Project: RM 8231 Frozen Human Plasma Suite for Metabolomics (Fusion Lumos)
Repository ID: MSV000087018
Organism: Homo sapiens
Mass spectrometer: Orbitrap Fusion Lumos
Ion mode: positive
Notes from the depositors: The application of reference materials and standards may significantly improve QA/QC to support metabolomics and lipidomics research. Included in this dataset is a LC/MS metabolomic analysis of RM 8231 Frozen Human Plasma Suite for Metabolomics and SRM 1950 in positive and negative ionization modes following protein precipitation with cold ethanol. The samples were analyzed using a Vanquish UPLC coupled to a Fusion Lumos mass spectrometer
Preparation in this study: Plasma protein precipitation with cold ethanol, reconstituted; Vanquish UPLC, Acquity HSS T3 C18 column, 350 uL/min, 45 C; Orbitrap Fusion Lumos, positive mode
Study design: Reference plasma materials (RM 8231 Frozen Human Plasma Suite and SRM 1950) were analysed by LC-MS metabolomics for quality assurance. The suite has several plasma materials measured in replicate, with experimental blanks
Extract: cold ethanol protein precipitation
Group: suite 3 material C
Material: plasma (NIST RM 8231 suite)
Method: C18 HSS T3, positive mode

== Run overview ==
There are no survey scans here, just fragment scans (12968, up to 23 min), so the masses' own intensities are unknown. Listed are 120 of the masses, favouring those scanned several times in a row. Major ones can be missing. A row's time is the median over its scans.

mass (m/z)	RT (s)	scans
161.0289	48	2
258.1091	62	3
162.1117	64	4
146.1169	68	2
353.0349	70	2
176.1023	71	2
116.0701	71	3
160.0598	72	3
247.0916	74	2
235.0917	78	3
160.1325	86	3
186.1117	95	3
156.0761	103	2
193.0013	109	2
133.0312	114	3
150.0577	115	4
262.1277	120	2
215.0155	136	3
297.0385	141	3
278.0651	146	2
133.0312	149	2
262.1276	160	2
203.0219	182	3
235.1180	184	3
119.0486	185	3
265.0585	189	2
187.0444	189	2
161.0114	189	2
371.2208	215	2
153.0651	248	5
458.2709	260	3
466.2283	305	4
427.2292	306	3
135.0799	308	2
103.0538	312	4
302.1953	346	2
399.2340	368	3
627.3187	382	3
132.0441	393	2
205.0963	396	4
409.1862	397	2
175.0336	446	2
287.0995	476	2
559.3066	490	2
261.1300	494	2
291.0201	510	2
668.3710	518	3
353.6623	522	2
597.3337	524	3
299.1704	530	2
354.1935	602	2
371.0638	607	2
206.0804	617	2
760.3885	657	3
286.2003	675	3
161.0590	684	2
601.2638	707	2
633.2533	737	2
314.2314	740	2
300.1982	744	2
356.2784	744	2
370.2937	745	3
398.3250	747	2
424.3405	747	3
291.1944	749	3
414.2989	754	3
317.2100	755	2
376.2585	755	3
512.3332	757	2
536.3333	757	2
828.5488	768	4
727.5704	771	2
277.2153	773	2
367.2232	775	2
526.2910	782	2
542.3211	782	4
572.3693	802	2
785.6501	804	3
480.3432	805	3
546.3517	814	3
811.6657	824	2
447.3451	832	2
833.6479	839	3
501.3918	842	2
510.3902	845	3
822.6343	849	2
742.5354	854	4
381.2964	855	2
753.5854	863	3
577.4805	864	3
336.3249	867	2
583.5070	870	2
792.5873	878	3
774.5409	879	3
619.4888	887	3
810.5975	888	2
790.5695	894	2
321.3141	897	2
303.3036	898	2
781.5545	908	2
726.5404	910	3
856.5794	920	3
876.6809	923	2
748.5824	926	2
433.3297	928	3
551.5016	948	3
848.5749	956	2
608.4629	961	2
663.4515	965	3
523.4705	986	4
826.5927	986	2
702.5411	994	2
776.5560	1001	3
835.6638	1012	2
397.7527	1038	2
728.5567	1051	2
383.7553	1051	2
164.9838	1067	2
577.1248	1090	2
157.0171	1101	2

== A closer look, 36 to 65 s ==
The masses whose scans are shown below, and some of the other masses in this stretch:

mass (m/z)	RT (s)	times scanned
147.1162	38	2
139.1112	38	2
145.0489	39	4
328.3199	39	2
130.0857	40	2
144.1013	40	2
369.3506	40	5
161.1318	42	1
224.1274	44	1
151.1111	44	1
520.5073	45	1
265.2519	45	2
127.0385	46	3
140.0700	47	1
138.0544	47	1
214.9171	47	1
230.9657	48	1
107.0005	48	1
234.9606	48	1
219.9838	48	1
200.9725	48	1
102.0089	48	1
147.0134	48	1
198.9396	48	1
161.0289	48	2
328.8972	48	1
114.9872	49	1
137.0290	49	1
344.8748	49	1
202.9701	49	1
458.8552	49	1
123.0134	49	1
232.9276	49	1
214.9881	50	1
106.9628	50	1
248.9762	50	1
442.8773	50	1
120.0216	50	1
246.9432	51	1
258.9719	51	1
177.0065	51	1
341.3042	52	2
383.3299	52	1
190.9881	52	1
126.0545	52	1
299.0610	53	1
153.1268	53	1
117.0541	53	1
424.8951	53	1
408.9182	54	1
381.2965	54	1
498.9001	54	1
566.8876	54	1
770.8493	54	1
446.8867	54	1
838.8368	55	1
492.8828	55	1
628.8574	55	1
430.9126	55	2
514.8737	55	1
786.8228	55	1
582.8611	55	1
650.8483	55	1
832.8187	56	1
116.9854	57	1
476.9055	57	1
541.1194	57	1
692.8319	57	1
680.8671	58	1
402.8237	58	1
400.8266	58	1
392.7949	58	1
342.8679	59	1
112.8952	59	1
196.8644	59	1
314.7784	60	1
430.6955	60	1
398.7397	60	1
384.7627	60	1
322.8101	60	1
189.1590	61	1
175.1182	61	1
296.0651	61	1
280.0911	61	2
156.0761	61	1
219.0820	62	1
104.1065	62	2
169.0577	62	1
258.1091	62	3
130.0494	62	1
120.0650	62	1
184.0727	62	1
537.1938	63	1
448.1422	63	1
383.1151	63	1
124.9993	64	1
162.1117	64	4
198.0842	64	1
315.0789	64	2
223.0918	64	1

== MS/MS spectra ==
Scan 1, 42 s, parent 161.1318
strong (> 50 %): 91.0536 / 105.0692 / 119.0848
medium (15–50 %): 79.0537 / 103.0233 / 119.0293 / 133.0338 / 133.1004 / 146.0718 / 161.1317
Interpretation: The ion is C12H17+. (p = 0.99).
Peak assignments:
161.1317 C12H17+ precursor
133.1004 C10H13+ loss of C2H4
119.0848 C9H11+ loss of C3H6
105.0692 C8H9+ loss of C4H8
91.0536 C7H7+ loss of C5H10
79.0537 C6H7+ loss of C6H10

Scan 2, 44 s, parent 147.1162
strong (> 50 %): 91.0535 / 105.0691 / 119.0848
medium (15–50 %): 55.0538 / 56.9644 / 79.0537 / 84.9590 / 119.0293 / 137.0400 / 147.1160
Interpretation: The ion is C11H15+. (p = 0.99).
Peak assignments:
147.1160 C11H15+ precursor
119.0848 C9H11+ loss of C2H4
105.0691 C8H9+ loss of C3H6
91.0535 C7H7+ loss of C4H8
79.0537 C6H7+ loss of C5H8
55.0538 C4H7+ loss of C7H8

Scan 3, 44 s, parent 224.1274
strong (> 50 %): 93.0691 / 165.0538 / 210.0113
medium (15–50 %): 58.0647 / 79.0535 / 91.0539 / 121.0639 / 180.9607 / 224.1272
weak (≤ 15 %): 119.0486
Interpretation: The ion is C12H18NO3+. (p = 1.00).
Chance of each structure for C12H18NO3 [M]+:
tyrosine betaine, C[N+](C)(C)C(Cc1ccc(O)cc1)C(=O)O (0.10)
C[N+](C)(C)CC(OC(=O)O)c1ccccc1 (in silico) (0.05)
something else (0.85)
Peak assignments:
224.1272 C12H18NO3+ precursor
165.0538 C9H9O3+ loss of C3H9N
121.0639 C8H9O+
119.0486 C8H7O+
93.0691 C7H9+
91.0539 C7H7+
79.0535 C6H7+
58.0647 C3H8N+

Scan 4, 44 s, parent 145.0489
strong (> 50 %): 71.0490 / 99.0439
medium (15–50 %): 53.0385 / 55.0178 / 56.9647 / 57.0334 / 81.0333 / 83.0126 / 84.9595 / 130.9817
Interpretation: The ion is C6H9O4+. (p = 1.00).
Peak assignments:
99.0439 C5H7O2+ loss of CH2O2
83.0126 C4H3O2+ loss of C2H6O2
81.0333 C5H5O+ loss of CH2O2 + H2O
71.0490 C4H7O+ loss of C2H2O3
57.0334 C3H5O+ loss of C3H4O3
55.0178 C3H3O+ loss of C3H6O3
53.0385 C4H5+ loss of C2H4O4

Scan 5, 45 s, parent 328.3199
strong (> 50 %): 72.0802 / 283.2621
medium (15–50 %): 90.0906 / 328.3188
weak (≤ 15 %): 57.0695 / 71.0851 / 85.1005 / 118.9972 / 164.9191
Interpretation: Ion C20H42NO2+, likely [M+H]+ of C20H41NO2; structure open. (p = 0.96). Likely class: Fatty Acyls.
Chance of each structure for C20H41NO2 [M+H]+:
2-(dimethylamino)ethyl hexadecanoate, CCCCCCCCCCCCCCCC(=O)OCCN(C)C (0.16)
1-(dimethylamino)ethyl hexadecanoate, CCCCCCCCCCCCCCCC(=O)OC(C)N(C)C (0.09)
something else (0.75)
Peak assignments:
328.3188 C20H42NO2+ precursor
283.2621 C18H35O2+ loss of C2H7N
90.0906 C4H12NO+
85.1005 C6H13+
72.0802 C4H10N+
71.0851 C5H11+
57.0695 C4H9+

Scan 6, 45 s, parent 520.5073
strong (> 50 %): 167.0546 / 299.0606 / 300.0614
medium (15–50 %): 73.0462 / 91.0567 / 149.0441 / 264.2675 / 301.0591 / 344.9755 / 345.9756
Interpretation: Level 3: Cer 18:1;O2/16:0 | C34H67NO3 | [M+H-H2O]+. Double-bond positions are not determined.
Peak assignments:
264.2675 C18H34N+

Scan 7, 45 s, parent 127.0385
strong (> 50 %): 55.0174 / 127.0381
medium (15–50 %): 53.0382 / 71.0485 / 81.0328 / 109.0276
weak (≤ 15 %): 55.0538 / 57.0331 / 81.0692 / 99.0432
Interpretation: The ion is C6H7O3+. (p = 0.99).
Peak assignments:
127.0381 C6H7O3+ precursor
109.0276 C6H5O2+ loss of H2O
99.0432 C5H7O2+ loss of CO
81.0328 C5H5O+ loss of CH2O2
71.0485 C4H7O+ loss of C2O2
57.0331 C3H5O+ loss of C3H2O2
55.0538 C4H7+ loss of C2O3
55.0174 C3H3O+ loss of C3H4O2
53.0382 C4H5+ loss of C2H2O3

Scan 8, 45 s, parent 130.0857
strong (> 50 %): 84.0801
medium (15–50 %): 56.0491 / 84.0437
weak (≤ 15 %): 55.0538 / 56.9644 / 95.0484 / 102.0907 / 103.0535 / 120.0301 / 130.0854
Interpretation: The ion is C6H12NO2+. (p = 1.00).
Peak assignments:
130.0854 C6H12NO2+ precursor
84.0801 C5H10N+ loss of CH2O2
84.0437 C4H6NO+ loss of C2H6O
56.0491 C3H6N+ loss of C3H6O2
55.0538 C4H7+ loss of C2H5NO2

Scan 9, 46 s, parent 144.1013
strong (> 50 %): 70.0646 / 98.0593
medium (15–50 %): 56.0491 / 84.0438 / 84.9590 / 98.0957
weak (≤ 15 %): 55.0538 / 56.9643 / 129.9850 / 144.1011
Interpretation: The ion is C7H14NO2+. May be an in-source fragment. (p = 0.99).
Peak assignments:
144.1011 C7H14NO2+ precursor
98.0957 C6H12N+ loss of CH2O2
98.0593 C5H8NO+ loss of C2H6O
84.0438 C4H6NO+ loss of C3H8O
70.0646 C4H8N+ loss of C3H6O2
56.0491 C3H6N+ loss of C4H8O2
55.0538 C4H7+ loss of C3H7NO2

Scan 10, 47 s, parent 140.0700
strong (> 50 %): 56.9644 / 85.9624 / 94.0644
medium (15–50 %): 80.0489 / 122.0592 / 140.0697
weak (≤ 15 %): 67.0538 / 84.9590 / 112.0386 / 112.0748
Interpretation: The ion is C7H10NO2+. (p = 1.00).
Chance of each structure:
deferiprone, Cc1c(O)c(=O)ccn1C as [M+H]+ (0.07)
5-(hydroxymethyl)-1-methylpyrrole-2-carbaldehyde, Cn1c(C=O)ccc1CO as [M+H]+ (0.06)
1,4-dimethylpyridin-1-ium-2,3-diol, Cc1cc[n+](C)c(O)c1O as [M+H]+ (0.03)
something else (0.84)
Peak assignments:
140.0697 C7H10NO2+ precursor
122.0592 C7H8NO+ loss of H2O
112.0748 C6H10NO+ loss of CO
112.0386 C5H6NO2+ loss of C2H4
94.0644 C6H8N+ loss of CH2O2
80.0489 C5H6N+ loss of C2H4O2
67.0538 C5H7+ loss of C2H3NO2

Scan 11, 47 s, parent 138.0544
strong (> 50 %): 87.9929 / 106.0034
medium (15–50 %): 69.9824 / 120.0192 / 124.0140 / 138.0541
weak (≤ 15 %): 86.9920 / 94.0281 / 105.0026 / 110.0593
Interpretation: The ion is C7H8NO2+. (p = 0.98).
Peak assignments:
138.0541 C7H8NO2+ precursor
120.0192 C7H4O2+•
110.0593 C6H8NO+ loss of CO
94.0281 C5H4NO+ loss of C2H4O

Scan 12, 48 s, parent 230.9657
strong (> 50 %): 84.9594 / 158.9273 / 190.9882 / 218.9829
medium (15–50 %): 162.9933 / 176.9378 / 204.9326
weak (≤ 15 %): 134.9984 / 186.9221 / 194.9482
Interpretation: Likely inorganic or metal-containing ion. (p = 0.65)

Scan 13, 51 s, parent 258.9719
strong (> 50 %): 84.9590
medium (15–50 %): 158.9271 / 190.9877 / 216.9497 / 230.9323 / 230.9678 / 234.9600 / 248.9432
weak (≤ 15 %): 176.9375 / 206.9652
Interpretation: Likely inorganic or metal-containing ion. (p = 0.65)

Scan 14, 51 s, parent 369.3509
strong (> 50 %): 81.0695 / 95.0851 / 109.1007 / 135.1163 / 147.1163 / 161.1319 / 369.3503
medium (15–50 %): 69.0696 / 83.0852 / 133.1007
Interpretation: The ion is C27H45+. (p = 1.00).
Chance of each structure:
Cholestan-3-One, CC(C)CCCC(C)C1CCC2C3CCC4CC(=O)CCC4(C)C3CCC12C as [M+H-H2O]+ (0.18)
5-beta-cholestan-3-beta,6-beta-diol, CC(C)CCCC(C)C1CCC2C3CC(O)C4CC(O)CCC4(C)C3CCC12C as [M+H-2H2O]+ (0.07)
5beta-cholestane-3alpha,7alpha-diol, CC(C)CCCC(C)C1CCC2C3C(O)CC4CC(O)CCC4(C)C3CCC12C as [M+H-2H2O]+ (0.06)
5alpha-Hydroxycholesterol, CC(C)CCCC(C)C1CCC2C3CCC4(O)CC(O)CCC4(C)C3CCC12C as [M+H-2H2O]+ (0.06)
CC(C)CCCC(C)C1CCC2C3CCC4CC(O)CC(O)C4(C)C3CCC12C as [M+H-2H2O]+ (0.05)
something else (0.58)
Peak assignments:
369.3503 C27H45+ precursor
161.1319 C12H17+
147.1163 C11H15+
135.1163 C10H15+
133.1007 C10H13+
109.1007 C8H13+
95.0851 C7H11+
83.0852 C6H11+
81.0695 C6H9+
69.0696 C5H9+

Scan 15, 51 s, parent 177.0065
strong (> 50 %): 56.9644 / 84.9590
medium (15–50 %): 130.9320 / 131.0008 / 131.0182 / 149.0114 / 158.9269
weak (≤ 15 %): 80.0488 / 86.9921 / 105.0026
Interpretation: Likely metal adduct ion. (p = 0.64)

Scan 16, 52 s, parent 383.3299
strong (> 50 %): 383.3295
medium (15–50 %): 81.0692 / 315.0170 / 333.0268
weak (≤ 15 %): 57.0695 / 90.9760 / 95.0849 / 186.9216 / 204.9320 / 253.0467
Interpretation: The ion is C27H43O+. (p = 0.96).
Chance of each structure:
alfacalcidol, C=C1C(=CC=C2CCCC3(C)C2CCC3C(C)CCCC(C)C)CC(O)CC1O as [M+H-H2O]+ (0.20)
7alpha,25-dihydroxycholesterol, CC(CCCC(C)(C)O)C1CCC2C3C(O)C=C4CC(O)CCC4(C)C3CCC12C as [M+H-2H2O]+ (0.06)
C=C1CCC2CC12C(=O)C=C1CCCC2(C)C1CCC2C(C)CCCC(C)C as [M+H]+ (0.05)
something else (0.69)
Peak assignments:
383.3295 C27H43O+ precursor
95.0849 C7H11+
81.0692 C6H9+
57.0695 C4H9+

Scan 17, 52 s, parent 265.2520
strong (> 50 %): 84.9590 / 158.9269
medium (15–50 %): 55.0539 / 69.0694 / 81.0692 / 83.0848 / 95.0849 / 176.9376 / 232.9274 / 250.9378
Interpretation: The ion is C18H33O+. Some main peaks are unassigned, so the spectrum may be mixed.

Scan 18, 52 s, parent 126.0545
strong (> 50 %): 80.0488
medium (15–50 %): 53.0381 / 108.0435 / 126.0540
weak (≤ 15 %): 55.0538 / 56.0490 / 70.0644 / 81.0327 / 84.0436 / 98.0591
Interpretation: Ion C6H8NO2+, likely [M+H]+ of C6H7NO2; structure open. (p = 0.77).
Chance of each structure for C6H7NO2 [M+H]+:
4-Aminocatechol, Nc1ccc(O)c(O)c1 (0.12)
4-iminocyclohexa-1,5-diene-1,3-diol, N=C1C=CC(O)=CC1O (0.04)
3-aminobenzene-1,2-diol, Nc1cccc(O)c1O (0.03)
something else (0.81)
Peak assignments:
126.0540 C6H8NO2+ precursor
108.0435 C6H6NO+ loss of H2O
98.0591 C5H8NO+ loss of CO
84.0436 C4H6NO+ loss of C2H2O
81.0327 C5H5O+ loss of CH3NO
80.0488 C5H6N+ loss of CH2O2
70.0644 C4H8N+ loss of C2O2
56.0490 C3H6N+ loss of C3H2O2
55.0538 C4H7+ loss of C2HNO2
53.0381 C4H5+ loss of C2H3NO2

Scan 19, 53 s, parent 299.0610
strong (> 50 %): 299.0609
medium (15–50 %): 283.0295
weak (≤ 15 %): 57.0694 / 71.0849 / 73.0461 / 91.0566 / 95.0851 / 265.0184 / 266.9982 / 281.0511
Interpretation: Small ions: 95.0851 C7H11+, 71.0849 C5H11+, 57.0694 C4H9+.

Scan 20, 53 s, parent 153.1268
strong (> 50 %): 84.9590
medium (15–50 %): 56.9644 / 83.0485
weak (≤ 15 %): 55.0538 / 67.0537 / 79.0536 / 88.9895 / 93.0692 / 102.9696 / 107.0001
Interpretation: Ion C10H17O+, likely [M+H]+ of C10H16O; structure open. Some main peaks are unassigned, so the spectrum may be mixed.

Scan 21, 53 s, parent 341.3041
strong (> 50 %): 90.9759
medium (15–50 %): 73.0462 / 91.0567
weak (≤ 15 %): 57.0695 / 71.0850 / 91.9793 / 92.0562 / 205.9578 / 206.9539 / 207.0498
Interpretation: The ion is C21H41O3+. A better scan would help confirm this. Some main peaks are unassigned, so the spectrum may be mixed.

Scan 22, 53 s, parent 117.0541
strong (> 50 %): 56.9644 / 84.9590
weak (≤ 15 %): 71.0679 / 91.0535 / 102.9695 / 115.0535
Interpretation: Ion formula probably C5H9O3+. The call may need more than this one scan. Some main peaks are unassigned, so the spectrum may be mixed.

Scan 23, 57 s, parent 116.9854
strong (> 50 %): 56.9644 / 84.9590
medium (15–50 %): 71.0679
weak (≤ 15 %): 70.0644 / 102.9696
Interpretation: Likely inorganic or metal-containing ion. (p = 0.80)

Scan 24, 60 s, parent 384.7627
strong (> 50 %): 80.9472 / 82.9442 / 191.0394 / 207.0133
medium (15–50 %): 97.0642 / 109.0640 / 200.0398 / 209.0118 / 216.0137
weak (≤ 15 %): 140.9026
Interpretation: Small ions: 109.0640 C7H9O+, 97.0642 C6H9O+.

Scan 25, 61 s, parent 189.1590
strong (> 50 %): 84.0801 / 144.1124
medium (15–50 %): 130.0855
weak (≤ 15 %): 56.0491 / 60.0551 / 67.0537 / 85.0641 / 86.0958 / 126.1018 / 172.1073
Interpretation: The ion is C9H21N2O2+. (p = 1.00).
Peak assignments:
130.0855 C6H12NO2+ loss of C3H9N
86.0958 C5H12N+
85.0641 C5H9O+
84.0801 C5H10N+
56.0491 C3H6N+

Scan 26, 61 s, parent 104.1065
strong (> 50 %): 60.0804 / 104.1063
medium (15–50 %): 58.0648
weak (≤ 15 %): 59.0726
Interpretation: The ion is C5H14NO+. (p = 1.00). Likely class: Organonitrogen compounds. May be an in-source fragment.
Peak assignments:
104.1063 C5H14NO+ precursor
60.0804 C3H10N+ loss of C2H4O
58.0648 C3H8N+ loss of C2H6O

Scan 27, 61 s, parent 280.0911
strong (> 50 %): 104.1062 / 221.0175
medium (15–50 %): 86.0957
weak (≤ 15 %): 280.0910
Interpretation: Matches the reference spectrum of Glycero-3-phosphocholine. Formula C8H20NO6P, ion [M+Na]+, structure [N+](C)(C)(C)CCOP(=O)([O-])OCC(O)CO.
Peak assignments:
280.0910 C8H20NNaO6P+ precursor
221.0175 C5H11NaO6P+ (piece *CCOP(=O)([O-])OCC(O)CO)
104.1062 C5H14NO+ choline
86.0957 C5H12N+

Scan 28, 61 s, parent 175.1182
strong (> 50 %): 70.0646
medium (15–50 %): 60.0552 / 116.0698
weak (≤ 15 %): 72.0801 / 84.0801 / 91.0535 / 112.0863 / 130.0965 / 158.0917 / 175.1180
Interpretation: [M+H]+ of Arginine (C6H14N4O2); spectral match. N=C(N)NCCCC(N)C(=O)O No standard was run, so an isomer is possible.
Peak assignments:
175.1180 C6H15N4O2+ precursor
158.0917 C6H12N3O2+ loss of NH3
130.0965 C5H12N3O+ loss of CH3NO
116.0698 C5H10NO2+ (piece *CCCC(N)C(=O)O)
112.0863 C5H10N3+ loss of CH5NO2
72.0801 C4H10N+
70.0646 C4H8N+

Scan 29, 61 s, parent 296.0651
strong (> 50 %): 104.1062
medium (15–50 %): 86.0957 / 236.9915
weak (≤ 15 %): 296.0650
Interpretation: Elutes with scan 27, and together they fit one molecule, C8H20NO6P, as [M+Na]+ there and [M+K]+ here. [M+K]+ of C8H20NO6P: Glycero-3-phosphocholine, C[N+](C)(C)CCOP(=O)([O-])OCC(O)CO. (p = 0.95). Likely class: Glycerophospholipids.
Chance of each structure for C8H20NO6P [M+K]+:
Glycero-3-phosphocholine, C[N+](C)(C)CCOP(=O)([O-])OCC(O)CO (0.95)
something else (0.05)
Peak assignments:
296.0650 C8H20KNO6P+ precursor
236.9915 C5H11KO6P+ (piece *CCOP(=O)([O-])OCC(O)CO)
104.1062 C5H14NO+ choline
86.0957 C5H12N+

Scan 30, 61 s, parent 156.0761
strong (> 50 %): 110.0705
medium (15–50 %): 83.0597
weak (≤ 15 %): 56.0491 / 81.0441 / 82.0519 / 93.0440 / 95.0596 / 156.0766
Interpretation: [M+H]+ of histidine (C6H9N3O2); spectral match. NC(Cc1c[nH]cn1)C(=O)O No standard was run, so an isomer is possible.
Peak assignments:
156.0766 C6H10N3O2+ precursor
110.0705 C5H8N3+ histidine immonium
95.0596 C5H7N2+ loss of CH3NO2
93.0440 C5H5N2+ loss of CH5NO2
83.0597 C4H7N2+ (piece *Cc1c[nH]cn1)
81.0441 C4H5N2+ (piece *Cc1c[nH]cn1)
56.0491 C3H6N+

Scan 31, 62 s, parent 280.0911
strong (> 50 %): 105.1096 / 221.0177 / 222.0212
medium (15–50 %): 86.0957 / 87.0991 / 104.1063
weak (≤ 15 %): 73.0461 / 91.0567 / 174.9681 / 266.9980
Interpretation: The ion is C8H20NNaO6P+. Some main peaks are unassigned, so the spectrum may be mixed.

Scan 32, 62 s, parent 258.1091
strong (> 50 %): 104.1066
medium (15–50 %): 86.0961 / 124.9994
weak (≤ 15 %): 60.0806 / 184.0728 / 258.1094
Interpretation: Appears at about the same time as scan 27, and together they fit one molecule, C8H20NO6P, as [M+Na]+ there and [M+H]+ here. Level 2: Glycero-3-phosphocholine | C8H20NO6P | [M+H]+ | C[N+](C)(C)CCOP(=O)([O-])OCC(O)CO Regioisomers cannot be ruled out by MS2.
Peak assignments:
258.1094 C8H21NO6P+ precursor
184.0728 C5H15NO4P+ loss of C3H6O2
124.9994 C2H6O4P+
104.1066 C5H14NO+
86.0961 C5H12N+
60.0806 C3H10N+

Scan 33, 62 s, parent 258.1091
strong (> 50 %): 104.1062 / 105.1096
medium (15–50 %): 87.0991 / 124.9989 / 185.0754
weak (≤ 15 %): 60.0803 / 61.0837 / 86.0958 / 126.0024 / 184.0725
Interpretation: Appears at about the same time as scan 27, and together they fit one molecule, C8H20NO6P, as [M+Na]+ there and [M+H]+ here. So this ion is probably C8H21NO6P+.

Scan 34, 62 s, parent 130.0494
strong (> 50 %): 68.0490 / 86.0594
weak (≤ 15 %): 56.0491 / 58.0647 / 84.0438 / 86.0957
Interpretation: The ion is C5H8NO3+. (p = 0.99).
Peak assignments:
86.0594 C4H8NO+ loss of CO2
68.0490 C4H6N+ loss of CH2O3
58.0647 C3H8N+ loss of C2O3

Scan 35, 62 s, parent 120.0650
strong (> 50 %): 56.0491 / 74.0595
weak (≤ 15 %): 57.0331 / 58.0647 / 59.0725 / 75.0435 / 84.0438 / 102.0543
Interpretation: Ion C4H10NO3+, likely [M+H]+ of C4H9NO3; structure open. (p = 0.99). Likely class: Carboxylic acids and derivatives.
Chance of each structure for C4H9NO3 [M+H]+:
threonine, CC(O)C(N)C(=O)O (0.16)
something else (0.84)
Peak assignments:
102.0543 C4H8NO2+ loss of H2O
74.0595 C3H8NO+ loss of CH2O2
57.0331 C3H5O+ loss of CH5NO2
56.0491 C3H6N+ loss of CH2O2 + H2O

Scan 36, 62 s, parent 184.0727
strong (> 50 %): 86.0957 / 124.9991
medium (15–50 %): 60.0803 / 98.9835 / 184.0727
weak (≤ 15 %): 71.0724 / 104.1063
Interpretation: Phosphocholine, C5H15NO4P, [M]+, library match (level 2). SMILES C[N+](C)(C)CCOP(=O)(O)O Isomers are not excluded.
Peak assignments:
184.0727 C5H15NO4P+ precursor
124.9991 C2H6O4P+ loss of C3H9N
104.1063 C5H14NO+ choline
98.9835 H4O4P+ loss of C5H11N
86.0957 C5H12N+ loss of H3PO4
60.0803 C3H10N+ protonated trimethylamine

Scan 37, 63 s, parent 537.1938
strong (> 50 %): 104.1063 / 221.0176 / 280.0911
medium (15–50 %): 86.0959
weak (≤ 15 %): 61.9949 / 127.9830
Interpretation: Appears at about the same time as scan 27, and the two masses fit one molecule, C8H20NO6P, as [M+Na]+ there and [2M+Na]+ here. So this ion is probably C16H40N2NaO12P2+.
Peak assignments:
104.1063 C5H14NO+
86.0959 C5H12N+

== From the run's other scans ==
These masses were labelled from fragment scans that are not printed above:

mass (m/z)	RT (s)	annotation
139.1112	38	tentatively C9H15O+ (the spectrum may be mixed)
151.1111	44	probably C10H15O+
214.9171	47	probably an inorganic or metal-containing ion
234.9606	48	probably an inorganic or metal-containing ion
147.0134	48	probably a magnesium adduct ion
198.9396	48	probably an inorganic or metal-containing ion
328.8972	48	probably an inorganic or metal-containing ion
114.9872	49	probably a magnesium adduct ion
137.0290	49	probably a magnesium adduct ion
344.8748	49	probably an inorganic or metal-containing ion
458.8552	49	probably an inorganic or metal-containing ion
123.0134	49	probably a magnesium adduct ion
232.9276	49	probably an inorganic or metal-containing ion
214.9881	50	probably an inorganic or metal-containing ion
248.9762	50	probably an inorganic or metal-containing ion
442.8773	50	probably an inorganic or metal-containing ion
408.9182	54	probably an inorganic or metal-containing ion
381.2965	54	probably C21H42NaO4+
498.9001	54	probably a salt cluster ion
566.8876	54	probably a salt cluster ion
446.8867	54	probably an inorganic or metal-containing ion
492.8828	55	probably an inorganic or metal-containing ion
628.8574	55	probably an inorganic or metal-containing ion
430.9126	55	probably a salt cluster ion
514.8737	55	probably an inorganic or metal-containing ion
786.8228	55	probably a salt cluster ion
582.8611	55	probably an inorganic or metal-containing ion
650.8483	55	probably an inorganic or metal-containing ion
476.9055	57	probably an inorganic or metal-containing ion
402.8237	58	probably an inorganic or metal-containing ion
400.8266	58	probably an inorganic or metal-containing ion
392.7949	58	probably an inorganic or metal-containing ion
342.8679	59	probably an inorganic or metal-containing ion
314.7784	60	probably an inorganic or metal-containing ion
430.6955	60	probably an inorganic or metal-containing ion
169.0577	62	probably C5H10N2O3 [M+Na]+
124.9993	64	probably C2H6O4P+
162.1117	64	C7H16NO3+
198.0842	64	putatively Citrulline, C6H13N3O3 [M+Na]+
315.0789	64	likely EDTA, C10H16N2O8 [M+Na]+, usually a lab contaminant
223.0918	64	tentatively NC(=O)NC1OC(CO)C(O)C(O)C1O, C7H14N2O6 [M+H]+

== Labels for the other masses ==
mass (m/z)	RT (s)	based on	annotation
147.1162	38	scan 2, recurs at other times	C11H15+ (perhaps background, or a peak's tail)
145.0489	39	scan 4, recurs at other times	C6H9O4+ (perhaps background, or a peak's tail)
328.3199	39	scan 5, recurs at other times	probably C20H41NO2 [M+H]+ (perhaps background, or a peak's tail)
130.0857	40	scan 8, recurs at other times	C6H12NO2+ (perhaps background, or a peak's tail)
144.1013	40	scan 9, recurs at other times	C7H14NO2+ (perhaps background, or a peak's tail)
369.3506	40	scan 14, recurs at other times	C27H45+ (perhaps background, or a peak's tail)
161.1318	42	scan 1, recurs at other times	C12H17+ (perhaps background, or a peak's tail)
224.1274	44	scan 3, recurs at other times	C12H18NO3+ (perhaps background, or a peak's tail)
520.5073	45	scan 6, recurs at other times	Cer 18:1;O2/16:0, C34H67NO3 [M+H-H2O]+ (perhaps background, or a peak's tail)
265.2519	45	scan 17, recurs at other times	probably C18H33O+ (the spectrum may be mixed) (perhaps background, or a peak's tail)
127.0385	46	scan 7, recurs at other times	C6H7O3+ (perhaps background, or a peak's tail)
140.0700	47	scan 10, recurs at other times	C7H10NO2+ (perhaps background, or a peak's tail)
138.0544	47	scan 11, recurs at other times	C7H8NO2+ (perhaps background, or a peak's tail)
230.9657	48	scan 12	probably an inorganic or metal-containing ion
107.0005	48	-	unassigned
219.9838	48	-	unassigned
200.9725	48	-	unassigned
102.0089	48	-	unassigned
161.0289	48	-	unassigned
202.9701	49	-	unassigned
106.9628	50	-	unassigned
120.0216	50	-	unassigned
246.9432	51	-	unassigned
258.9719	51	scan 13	probably an inorganic or metal-containing ion
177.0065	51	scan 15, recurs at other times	probably a metal adduct ion (perhaps background, or a peak's tail)
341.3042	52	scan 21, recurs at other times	probably C21H41O3+ (the spectrum may be mixed) (perhaps background, or a peak's tail)
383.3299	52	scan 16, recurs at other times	C27H43O+ (perhaps background, or a peak's tail)
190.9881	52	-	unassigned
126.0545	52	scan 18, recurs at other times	probably C6H7NO2 [M+H]+ (perhaps background, or a peak's tail)
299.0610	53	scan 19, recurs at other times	unassigned (perhaps background, or a peak's tail)
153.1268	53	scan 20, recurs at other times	probably C10H16O [M+H]+ (the spectrum may be mixed) (perhaps background, or a peak's tail)
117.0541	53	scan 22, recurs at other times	tentatively C5H9O3+ (the spectrum may be mixed) (perhaps background, or a peak's tail)
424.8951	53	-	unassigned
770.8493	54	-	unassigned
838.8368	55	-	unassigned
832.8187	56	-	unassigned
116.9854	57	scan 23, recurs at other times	probably an inorganic or metal-containing ion (perhaps background, or a peak's tail)
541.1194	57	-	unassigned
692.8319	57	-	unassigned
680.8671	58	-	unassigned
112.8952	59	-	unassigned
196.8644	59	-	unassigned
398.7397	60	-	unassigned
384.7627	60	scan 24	unassigned
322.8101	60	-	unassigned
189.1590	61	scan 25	C9H21N2O2+
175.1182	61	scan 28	putatively Arginine, C6H14N4O2 [M+H]+
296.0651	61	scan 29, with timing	probably [M+K]+ of the molecule that gives 258.1091 (putatively Glycero-3-phosphocholine)
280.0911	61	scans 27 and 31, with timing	probably [M+Na]+ of the molecule that gives 258.1091 (putatively Glycero-3-phosphocholine)
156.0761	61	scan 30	putatively histidine, C6H9N3O2 [M+H]+
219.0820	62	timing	probably [M+2Na-H]+ of the molecule that gives 175.1182 (putatively Arginine)
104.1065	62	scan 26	C5H14NO+
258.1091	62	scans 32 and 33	putatively Glycero-3-phosphocholine, C8H20NO6P [M+H]+
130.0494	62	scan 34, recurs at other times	C5H8NO3+ (perhaps background, or a peak's tail)
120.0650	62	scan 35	probably C4H9NO3 [M+H]+
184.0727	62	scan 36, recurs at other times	putatively Phosphocholine, C5H15NO4P [M]+ (perhaps background, or a peak's tail)
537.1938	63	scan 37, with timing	probably [2M+Na]+ of the molecule that gives 258.1091 (putatively Glycero-3-phosphocholine)
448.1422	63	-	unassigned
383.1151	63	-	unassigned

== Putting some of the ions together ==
- At 61 s, 2 masses probably come from one molecule, putatively Arginine (C6H14N4O2): 175.1182 [M+H]+ and 219.0820 [M+2Na-H]+.
- At 62 s, 4 masses probably come from one molecule, putatively Glycero-3-phosphocholine (C8H20NO6P): 258.1091 [M+H]+, 280.0911 [M+Na]+, 296.0651 [M+K]+ and 537.1938 [2M+Na]+.